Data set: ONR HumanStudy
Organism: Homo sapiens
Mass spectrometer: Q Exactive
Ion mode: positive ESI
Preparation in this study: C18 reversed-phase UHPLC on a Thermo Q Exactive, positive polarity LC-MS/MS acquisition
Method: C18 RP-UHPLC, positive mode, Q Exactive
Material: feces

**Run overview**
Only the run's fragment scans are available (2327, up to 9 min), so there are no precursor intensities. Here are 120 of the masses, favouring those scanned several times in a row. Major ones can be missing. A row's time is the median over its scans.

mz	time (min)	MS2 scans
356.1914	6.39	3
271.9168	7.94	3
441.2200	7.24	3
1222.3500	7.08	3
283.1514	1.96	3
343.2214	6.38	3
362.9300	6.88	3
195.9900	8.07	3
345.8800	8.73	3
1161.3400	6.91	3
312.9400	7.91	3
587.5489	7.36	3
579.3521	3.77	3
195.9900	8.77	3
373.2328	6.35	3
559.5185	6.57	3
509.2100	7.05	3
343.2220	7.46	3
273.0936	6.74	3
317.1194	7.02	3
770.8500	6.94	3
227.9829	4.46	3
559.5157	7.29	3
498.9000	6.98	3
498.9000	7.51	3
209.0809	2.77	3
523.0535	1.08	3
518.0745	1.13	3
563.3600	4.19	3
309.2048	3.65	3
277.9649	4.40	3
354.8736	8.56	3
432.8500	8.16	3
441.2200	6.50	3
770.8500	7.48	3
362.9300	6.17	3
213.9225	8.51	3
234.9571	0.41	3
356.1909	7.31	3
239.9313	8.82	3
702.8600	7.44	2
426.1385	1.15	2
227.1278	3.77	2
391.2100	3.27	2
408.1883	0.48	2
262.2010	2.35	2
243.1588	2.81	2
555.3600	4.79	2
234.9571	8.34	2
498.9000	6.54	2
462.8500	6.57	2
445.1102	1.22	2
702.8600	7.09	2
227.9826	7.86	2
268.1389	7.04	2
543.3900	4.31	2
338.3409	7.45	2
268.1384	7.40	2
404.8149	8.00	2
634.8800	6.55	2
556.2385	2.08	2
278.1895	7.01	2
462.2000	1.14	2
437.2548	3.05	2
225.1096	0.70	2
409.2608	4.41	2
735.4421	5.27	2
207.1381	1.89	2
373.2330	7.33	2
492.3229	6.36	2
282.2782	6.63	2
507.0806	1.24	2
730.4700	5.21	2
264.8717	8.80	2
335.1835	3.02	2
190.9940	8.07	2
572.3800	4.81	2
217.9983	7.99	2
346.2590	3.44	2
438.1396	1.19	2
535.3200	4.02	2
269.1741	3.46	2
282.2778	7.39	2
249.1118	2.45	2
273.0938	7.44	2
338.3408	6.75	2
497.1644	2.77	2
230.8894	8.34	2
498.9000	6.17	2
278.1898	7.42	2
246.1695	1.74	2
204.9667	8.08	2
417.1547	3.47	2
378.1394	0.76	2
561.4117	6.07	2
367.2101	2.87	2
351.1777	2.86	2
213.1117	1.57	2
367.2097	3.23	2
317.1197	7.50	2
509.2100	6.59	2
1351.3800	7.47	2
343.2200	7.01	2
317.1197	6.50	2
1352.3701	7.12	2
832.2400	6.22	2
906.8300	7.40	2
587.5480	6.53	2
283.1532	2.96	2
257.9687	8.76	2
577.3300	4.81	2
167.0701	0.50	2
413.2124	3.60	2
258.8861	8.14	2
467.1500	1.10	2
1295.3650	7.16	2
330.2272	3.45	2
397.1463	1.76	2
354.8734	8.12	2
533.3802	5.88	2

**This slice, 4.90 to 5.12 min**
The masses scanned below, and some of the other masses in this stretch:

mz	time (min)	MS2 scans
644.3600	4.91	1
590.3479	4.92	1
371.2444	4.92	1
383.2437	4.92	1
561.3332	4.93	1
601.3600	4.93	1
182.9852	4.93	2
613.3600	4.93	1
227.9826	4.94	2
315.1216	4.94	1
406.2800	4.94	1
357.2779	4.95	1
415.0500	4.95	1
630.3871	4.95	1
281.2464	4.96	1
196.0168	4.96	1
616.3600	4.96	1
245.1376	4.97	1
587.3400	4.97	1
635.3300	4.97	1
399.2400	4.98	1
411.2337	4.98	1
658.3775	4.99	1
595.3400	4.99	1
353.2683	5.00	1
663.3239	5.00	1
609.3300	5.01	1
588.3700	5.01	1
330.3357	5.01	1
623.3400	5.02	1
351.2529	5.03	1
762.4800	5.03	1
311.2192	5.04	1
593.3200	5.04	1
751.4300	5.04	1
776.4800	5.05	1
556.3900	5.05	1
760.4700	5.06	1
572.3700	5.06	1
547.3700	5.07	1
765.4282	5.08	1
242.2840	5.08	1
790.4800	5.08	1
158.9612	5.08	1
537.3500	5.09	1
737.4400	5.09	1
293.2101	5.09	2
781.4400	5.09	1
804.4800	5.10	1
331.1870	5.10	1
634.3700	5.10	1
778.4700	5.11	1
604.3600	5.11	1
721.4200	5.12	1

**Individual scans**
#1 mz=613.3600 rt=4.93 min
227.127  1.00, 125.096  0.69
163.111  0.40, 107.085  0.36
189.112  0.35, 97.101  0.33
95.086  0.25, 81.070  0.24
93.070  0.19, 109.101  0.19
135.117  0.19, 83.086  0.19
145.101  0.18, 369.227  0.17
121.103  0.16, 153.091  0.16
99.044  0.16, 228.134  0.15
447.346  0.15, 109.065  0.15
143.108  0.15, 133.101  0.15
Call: Tentative composition C32H53O11+. Another ion of the same compound would help confirm this.
Peak formulas, by exact mass: m/z 447.346 C28H47O4+; m/z 369.227 C20H33O6+; m/z 227.127 C12H19O4+; m/z 189.112 C9H17O4+; m/z 163.111 C11H15O+; m/z 153.091 C9H13O2+; m/z 145.101 C11H13+; m/z 135.117 C10H15+; m/z 133.101 C10H13+; m/z 121.103 C9H13+; m/z 109.101 C8H13+; m/z 109.065 C7H9O+; m/z 107.085 C8H11+; m/z 99.044 C5H7O2+; m/z 97.101 C7H13+; m/z 95.086 C7H11+; m/z 93.070 C7H9+; m/z 83.086 C6H11+; m/z 81.070 C6H9+

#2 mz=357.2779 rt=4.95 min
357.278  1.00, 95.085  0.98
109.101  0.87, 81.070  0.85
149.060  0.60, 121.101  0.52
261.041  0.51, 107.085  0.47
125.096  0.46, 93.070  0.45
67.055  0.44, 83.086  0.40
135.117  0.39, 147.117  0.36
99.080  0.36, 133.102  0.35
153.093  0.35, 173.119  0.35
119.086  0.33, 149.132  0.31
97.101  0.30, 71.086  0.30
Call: Tentative composition C24H37O2+.
Peak formulas, by exact mass: m/z 357.278 C24H37O2+ precursor; m/z 149.132 C11H17+; m/z 149.060 C9H9O2+; m/z 147.117 C11H15+; m/z 135.117 C10H15+; m/z 133.102 C10H13+; m/z 121.101 C9H13+; m/z 119.086 C9H11+; m/z 109.101 C8H13+; m/z 107.085 C8H11+; m/z 99.080 C6H11O+; m/z 97.101 C7H13+; m/z 95.085 C7H11+; m/z 93.070 C7H9+; m/z 83.086 C6H11+; m/z 81.070 C6H9+; m/z 71.086 C5H11+; m/z 67.055 C5H7+

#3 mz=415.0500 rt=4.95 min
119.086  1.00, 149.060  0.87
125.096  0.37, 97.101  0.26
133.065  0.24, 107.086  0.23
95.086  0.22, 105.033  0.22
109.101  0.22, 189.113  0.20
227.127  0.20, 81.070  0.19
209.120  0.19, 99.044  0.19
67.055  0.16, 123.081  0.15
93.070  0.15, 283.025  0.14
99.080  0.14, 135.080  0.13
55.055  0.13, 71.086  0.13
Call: By mass alone: 119.086 C9H11+, 109.101 C8H13+, 107.086 C8H11+, 97.101 C7H13+, 95.086 C7H11+, 93.070 C7H9+, 81.070 C6H9+, 71.086 C5H11+, 67.055 C5H7+, 55.055 C4H7+. Formula: undetermined. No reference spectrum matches.

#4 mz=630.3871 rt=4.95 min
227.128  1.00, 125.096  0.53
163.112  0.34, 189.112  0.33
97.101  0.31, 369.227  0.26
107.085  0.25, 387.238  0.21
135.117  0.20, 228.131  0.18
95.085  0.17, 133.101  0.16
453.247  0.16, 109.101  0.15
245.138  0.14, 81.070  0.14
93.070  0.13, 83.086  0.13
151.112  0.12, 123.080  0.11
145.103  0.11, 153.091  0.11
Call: Tentative composition C32H56NO11+. This scan alone may not settle the call.
Peak formulas, by exact mass: m/z 453.247 C24H37O8+; m/z 387.238 C20H35O7+; m/z 369.227 C20H33O6+; m/z 245.138 C12H21O5+; m/z 227.128 C12H19O4+; m/z 189.112 C9H17O4+; m/z 163.112 C11H15O+; m/z 153.091 C9H13O2+; m/z 151.112 C10H15O+; m/z 135.117 C10H15+; m/z 133.101 C10H13+; m/z 109.101 C8H13+; m/z 107.085 C8H11+; m/z 97.101 C7H13+; m/z 95.085 C7H11+; m/z 93.070 C7H9+; m/z 83.086 C6H11+; m/z 81.070 C6H9+

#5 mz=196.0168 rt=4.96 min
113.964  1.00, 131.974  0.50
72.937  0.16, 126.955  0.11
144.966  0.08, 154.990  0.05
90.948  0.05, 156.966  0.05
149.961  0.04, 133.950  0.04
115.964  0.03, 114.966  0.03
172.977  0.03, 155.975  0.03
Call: Reads as inorganic or metal-containing ion.

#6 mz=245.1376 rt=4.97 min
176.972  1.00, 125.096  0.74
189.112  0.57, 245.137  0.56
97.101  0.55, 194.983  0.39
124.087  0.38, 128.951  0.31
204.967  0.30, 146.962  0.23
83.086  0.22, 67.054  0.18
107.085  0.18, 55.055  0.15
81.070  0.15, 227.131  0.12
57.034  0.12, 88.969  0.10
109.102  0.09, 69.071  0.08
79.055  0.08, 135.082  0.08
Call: Composition C12H21O5+; not identified further.
Peak formulas, by exact mass: m/z 245.137 C12H21O5+ precursor; m/z 189.112 C9H17O4+ loss of C3H4O; m/z 109.102 C8H13+; m/z 107.085 C8H11+; m/z 97.101 C7H13+; m/z 83.086 C6H11+; m/z 81.070 C6H9+; m/z 79.055 C6H7+; m/z 69.071 C5H9+; m/z 67.054 C5H7+; m/z 57.034 C3H5O+; m/z 55.055 C4H7+

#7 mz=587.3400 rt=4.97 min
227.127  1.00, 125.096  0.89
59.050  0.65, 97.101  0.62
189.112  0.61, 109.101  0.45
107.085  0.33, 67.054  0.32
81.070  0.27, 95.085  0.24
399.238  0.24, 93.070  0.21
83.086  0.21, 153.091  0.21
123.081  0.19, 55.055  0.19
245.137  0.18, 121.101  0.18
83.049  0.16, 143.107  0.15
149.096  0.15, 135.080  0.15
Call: Composition C30H51O11+; not identified further. Another ion of the same compound would help confirm this.
Peak formulas, by exact mass: m/z 399.238 C21H35O7+; m/z 245.137 C12H21O5+; m/z 227.127 C12H19O4+; m/z 189.112 C9H17O4+; m/z 153.091 C9H13O2+; m/z 149.096 C10H13O+; m/z 143.107 C8H15O2+; m/z 135.080 C9H11O+; m/z 121.101 C9H13+; m/z 109.101 C8H13+; m/z 107.085 C8H11+; m/z 97.101 C7H13+; m/z 95.085 C7H11+; m/z 93.070 C7H9+; m/z 83.086 C6H11+; m/z 83.049 C5H7O+; m/z 81.070 C6H9+; m/z 67.054 C5H7+; m/z 59.050 C3H7O+; m/z 55.055 C4H7+

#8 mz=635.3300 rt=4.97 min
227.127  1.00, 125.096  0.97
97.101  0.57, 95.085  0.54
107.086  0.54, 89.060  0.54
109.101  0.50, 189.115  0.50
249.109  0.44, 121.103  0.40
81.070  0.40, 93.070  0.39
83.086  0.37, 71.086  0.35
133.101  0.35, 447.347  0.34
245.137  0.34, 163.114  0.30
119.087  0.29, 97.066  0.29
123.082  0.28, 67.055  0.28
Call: By mass alone: 133.101 C10H13+, 121.103 C9H13+, 109.101 C8H13+, 107.086 C8H11+, 97.101 C7H13+, 95.085 C7H11+, 93.070 C7H9+, 89.060 C4H9O2+, 83.086 C6H11+, 81.070 C6H9+, 71.086 C5H11+, 67.055 C5H7+. Possible markers: 89.060 (polyethylene glycol unit). Formula: undetermined. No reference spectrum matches.

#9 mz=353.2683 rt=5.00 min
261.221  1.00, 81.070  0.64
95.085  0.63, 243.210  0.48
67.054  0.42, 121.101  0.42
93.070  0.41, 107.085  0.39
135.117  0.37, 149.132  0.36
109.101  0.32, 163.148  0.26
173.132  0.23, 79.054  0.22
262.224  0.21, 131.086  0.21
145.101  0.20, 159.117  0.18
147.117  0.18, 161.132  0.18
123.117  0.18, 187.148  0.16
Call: C21H37O4+; most likely C21H36O4 as [M+H]+. No structure assigned.
Peak formulas, by exact mass: m/z 261.221 C18H29O+ loss of C3H8O3; m/z 243.210 C18H27+; m/z 187.148 C14H19+; m/z 173.132 C13H17+; m/z 163.148 C12H19+; m/z 161.132 C12H17+; m/z 159.117 C12H15+; m/z 149.132 C11H17+; m/z 147.117 C11H15+; m/z 145.101 C11H13+; m/z 135.117 C10H15+; m/z 131.086 C10H11+; m/z 123.117 C9H15+; m/z 121.101 C9H13+; m/z 109.101 C8H13+; m/z 107.085 C8H11+; m/z 95.085 C7H11+; m/z 93.070 C7H9+; m/z 81.070 C6H9+; m/z 79.054 C6H7+; m/z 67.054 C5H7+

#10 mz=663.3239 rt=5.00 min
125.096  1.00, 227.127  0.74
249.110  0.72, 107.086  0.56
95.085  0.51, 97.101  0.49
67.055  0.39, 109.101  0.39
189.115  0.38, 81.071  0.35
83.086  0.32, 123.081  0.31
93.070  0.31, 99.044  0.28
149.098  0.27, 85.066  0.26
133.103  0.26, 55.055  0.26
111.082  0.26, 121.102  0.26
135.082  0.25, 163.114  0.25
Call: By mass alone: 121.102 C9H13+, 111.082 C7H11O+, 109.101 C8H13+, 107.086 C8H11+, 97.101 C7H13+, 95.085 C7H11+, 83.086 C6H11+, 81.071 C6H9+, 67.055 C5H7+, 55.055 C4H7+. Formula: undetermined. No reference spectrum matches.

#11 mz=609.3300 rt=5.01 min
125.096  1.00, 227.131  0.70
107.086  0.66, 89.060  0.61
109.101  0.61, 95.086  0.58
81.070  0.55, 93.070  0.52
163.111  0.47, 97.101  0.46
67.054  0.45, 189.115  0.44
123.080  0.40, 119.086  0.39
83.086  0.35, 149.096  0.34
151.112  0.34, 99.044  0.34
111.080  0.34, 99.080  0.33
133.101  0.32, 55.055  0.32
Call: Tentative composition C30H50NaO11+.
Peak formulas, by exact mass: m/z 163.111 C11H15O+; m/z 151.112 C10H15O+; m/z 149.096 C10H13O+; m/z 133.101 C10H13+; m/z 119.086 C9H11+; m/z 111.080 C7H11O+; m/z 109.101 C8H13+; m/z 107.086 C8H11+; m/z 99.080 C6H11O+; m/z 99.044 C5H7O2+; m/z 97.101 C7H13+; m/z 95.086 C7H11+; m/z 93.070 C7H9+; m/z 89.060 C4H9O2+; m/z 83.086 C6H11+; m/z 81.070 C6H9+; m/z 67.054 C5H7+; m/z 55.055 C4H7+

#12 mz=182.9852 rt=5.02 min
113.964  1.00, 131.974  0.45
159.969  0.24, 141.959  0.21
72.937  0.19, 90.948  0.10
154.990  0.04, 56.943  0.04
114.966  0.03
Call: Reads as inorganic or metal-containing ion.

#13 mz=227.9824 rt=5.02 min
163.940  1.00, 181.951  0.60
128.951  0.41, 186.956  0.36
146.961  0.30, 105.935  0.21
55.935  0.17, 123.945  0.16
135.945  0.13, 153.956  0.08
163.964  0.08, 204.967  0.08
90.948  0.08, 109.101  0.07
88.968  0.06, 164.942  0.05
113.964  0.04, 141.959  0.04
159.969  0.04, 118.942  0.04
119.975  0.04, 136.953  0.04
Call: Reads as inorganic or metal-containing ion.

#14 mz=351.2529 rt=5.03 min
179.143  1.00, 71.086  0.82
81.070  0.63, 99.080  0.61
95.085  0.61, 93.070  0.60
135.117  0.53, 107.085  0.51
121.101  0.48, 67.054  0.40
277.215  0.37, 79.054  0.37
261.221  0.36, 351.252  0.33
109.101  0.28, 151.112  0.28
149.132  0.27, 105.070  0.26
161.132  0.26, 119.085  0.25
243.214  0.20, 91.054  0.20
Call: Composition C21H35O4+; not identified further.
Peak formulas, by exact mass: m/z 351.252 C21H35O4+ precursor; m/z 277.215 C18H29O2+ loss of C3H6O2; m/z 261.221 C18H29O+ loss of C3H6O3; m/z 179.143 C12H19O+; m/z 161.132 C12H17+; m/z 151.112 C10H15O+; m/z 149.132 C11H17+; m/z 135.117 C10H15+; m/z 121.101 C9H13+; m/z 119.085 C9H11+; m/z 109.101 C8H13+; m/z 107.085 C8H11+; m/z 105.070 C8H9+; m/z 99.080 C6H11O+; m/z 95.085 C7H11+; m/z 93.070 C7H9+; m/z 91.054 C7H7+; m/z 81.070 C6H9+; m/z 79.054 C6H7+; m/z 71.086 C5H11+; m/z 67.054 C5H7+

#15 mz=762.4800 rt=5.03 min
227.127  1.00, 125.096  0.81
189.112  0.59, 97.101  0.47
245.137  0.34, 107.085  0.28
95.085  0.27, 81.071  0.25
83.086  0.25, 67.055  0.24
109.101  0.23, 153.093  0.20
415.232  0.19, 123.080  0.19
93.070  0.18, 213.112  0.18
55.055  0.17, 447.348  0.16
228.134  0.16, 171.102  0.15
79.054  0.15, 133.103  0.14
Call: By mass alone: 97.101 C7H13+, 93.070 C7H9+, 83.086 C6H11+, 81.071 C6H9+, 79.054 C6H7+, 67.055 C5H7+, 55.055 C4H7+. Formula: undetermined. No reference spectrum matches.

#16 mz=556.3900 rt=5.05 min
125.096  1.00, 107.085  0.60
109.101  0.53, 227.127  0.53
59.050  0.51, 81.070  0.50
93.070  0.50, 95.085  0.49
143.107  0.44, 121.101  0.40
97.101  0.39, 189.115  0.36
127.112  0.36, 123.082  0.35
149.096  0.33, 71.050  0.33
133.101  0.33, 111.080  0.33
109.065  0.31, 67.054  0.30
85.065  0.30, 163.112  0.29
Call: By mass alone: 133.101 C10H13+, 121.101 C9H13+, 107.085 C8H11+, 97.101 C7H13+, 81.070 C6H9+, 67.054 C5H7+, 59.050 C3H7O+. Formula: undetermined. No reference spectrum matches.

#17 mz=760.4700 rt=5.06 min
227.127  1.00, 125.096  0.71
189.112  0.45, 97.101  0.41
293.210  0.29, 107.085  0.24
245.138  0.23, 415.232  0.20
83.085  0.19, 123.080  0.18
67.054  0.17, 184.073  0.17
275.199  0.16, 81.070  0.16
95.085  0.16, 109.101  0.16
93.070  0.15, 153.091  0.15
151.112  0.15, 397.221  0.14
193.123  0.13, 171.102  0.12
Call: By mass alone: 97.101 C7H13+, 95.085 C7H11+, 83.085 C6H11+, 81.070 C6H9+, 67.054 C5H7+. Formula: undetermined. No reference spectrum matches.

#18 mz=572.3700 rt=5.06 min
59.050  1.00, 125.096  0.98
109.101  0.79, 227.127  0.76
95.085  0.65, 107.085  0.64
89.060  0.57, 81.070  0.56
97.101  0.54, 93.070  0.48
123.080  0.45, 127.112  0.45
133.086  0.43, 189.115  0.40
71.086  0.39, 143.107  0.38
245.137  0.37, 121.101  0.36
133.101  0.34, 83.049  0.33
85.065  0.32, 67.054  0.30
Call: Likely the lipid LPC 22:4 (C30H54NO7P, [M+H]+). This scan alone may not settle the call.
Peak formulas, by exact mass: m/z 227.127 C12H19O4+; m/z 143.107 C8H15O2+; m/z 133.101 C10H13+; m/z 127.112 C8H15O+; m/z 121.101 C9H13+; m/z 109.101 C8H13+; m/z 107.085 C8H11+; m/z 97.101 C7H13+; m/z 95.085 C7H11+; m/z 93.070 C7H9+; m/z 85.065 C5H9O+; m/z 83.049 C5H7O+; m/z 81.070 C6H9+; m/z 71.086 C5H11+; m/z 67.054 C5H7+; m/z 59.050 C3H7O+

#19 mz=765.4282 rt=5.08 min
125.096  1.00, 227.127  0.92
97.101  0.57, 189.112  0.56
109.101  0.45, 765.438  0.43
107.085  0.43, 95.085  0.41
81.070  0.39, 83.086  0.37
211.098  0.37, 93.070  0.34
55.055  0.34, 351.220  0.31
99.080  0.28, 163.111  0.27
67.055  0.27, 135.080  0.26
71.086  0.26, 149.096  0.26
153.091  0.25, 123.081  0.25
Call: By mass alone: 109.101 C8H13+, 107.085 C8H11+, 97.101 C7H13+, 93.070 C7H9+, 83.086 C6H11+, 81.070 C6H9+, 71.086 C5H11+, 67.055 C5H7+, 55.055 C4H7+. Formula: undetermined. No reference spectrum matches.

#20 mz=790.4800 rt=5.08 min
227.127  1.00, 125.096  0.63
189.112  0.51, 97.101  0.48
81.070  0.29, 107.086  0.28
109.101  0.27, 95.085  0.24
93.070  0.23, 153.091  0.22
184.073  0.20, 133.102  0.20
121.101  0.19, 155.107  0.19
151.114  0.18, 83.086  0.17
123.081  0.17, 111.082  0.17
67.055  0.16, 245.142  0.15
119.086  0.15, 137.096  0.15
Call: By mass alone: 133.102 C10H13+, 121.101 C9H13+, 119.086 C9H11+, 111.082 C7H11O+, 109.101 C8H13+, 107.086 C8H11+, 97.101 C7H13+, 83.086 C6H11+, 81.070 C6H9+, 67.055 C5H7+. Formula: undetermined. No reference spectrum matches.

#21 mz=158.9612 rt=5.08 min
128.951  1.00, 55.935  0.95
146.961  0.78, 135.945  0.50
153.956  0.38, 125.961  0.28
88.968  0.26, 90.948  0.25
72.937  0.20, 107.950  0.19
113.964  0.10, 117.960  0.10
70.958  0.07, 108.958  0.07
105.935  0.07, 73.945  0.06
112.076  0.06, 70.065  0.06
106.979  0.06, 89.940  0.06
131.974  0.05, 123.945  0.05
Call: Reads as inorganic or metal-containing ion.

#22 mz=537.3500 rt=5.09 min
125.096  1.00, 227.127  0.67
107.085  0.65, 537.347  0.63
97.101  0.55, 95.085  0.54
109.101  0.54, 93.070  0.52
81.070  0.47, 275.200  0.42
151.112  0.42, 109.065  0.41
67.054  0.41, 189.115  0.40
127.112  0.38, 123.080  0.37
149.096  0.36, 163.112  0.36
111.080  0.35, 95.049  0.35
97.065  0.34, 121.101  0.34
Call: By mass alone: 121.101 C9H13+, 107.085 C8H11+, 97.101 C7H13+, 95.085 C7H11+, 93.070 C7H9+, 81.070 C6H9+, 67.054 C5H7+. Formula: undetermined. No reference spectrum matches.

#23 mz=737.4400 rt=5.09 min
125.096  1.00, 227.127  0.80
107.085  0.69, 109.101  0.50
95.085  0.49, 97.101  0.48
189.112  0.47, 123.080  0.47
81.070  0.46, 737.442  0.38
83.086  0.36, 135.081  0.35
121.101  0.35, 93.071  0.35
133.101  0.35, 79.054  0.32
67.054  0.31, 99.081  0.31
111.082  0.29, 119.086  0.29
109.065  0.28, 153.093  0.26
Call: Tentative composition C40H65O12+. This scan alone may not settle the call.
Peak formulas, by exact mass: m/z 737.442 C40H65O12+ precursor; m/z 227.127 C12H19O4+; m/z 189.112 C9H17O4+; m/z 135.081 C9H11O+; m/z 133.101 C10H13+; m/z 121.101 C9H13+; m/z 119.086 C9H11+; m/z 111.082 C7H11O+; m/z 109.101 C8H13+; m/z 109.065 C7H9O+; m/z 107.085 C8H11+; m/z 99.081 C6H11O+; m/z 97.101 C7H13+; m/z 95.085 C7H11+; m/z 93.071 C7H9+; m/z 83.086 C6H11+; m/z 81.070 C6H9+; m/z 79.054 C6H7+; m/z 67.054 C5H7+

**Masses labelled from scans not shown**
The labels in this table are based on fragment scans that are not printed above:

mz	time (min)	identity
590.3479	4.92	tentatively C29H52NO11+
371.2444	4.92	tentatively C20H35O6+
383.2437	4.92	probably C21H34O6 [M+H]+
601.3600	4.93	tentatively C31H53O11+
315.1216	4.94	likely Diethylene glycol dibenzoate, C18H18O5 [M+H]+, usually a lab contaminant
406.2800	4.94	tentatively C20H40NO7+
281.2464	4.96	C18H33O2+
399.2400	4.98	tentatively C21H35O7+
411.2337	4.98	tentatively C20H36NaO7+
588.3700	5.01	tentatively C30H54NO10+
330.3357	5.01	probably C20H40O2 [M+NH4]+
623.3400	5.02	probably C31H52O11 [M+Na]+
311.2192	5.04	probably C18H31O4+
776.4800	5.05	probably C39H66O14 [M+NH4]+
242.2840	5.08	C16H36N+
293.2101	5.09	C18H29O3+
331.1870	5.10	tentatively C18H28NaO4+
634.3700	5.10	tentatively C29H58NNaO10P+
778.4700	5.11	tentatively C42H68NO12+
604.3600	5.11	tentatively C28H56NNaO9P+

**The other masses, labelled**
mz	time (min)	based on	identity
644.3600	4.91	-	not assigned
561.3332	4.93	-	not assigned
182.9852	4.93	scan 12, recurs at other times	probably an inorganic or metal-containing ion (perhaps background, or a peak's tail)
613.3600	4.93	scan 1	tentatively C32H53O11+
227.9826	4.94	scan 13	probably an inorganic or metal-containing ion
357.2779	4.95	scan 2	tentatively C24H37O2+
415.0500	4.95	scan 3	not assigned
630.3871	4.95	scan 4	tentatively C32H56NO11+
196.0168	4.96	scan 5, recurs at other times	probably an inorganic or metal-containing ion (perhaps background, or a peak's tail)
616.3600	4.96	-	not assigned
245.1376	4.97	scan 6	C12H21O5+
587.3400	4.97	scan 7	probably C30H51O11+
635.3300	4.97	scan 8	not assigned
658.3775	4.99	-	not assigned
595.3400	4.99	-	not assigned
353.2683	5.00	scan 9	probably C21H36O4 [M+H]+
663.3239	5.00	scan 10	not assigned
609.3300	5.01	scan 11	tentatively C30H50NaO11+
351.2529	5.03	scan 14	C21H35O4+
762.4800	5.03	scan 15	not assigned
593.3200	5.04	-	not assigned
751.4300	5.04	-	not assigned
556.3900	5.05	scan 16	not assigned
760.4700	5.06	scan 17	not assigned
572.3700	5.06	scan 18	likely LPC 22:4, C30H54NO7P [M+H]+
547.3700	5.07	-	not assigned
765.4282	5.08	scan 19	not assigned
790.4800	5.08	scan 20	not assigned
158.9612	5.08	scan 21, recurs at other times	probably an inorganic or metal-containing ion (perhaps background, or a peak's tail)
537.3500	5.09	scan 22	not assigned
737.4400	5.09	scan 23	tentatively C40H65O12+
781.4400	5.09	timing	probably [M+Na]+ of the molecule that gives 776.4800 (C39H66O14)
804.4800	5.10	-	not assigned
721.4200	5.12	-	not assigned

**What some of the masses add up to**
- At 5.05 min, 2 masses probably come from one molecule, C39H66O14: 776.4800 [M+NH4]+ and 781.4400 [M+Na]+.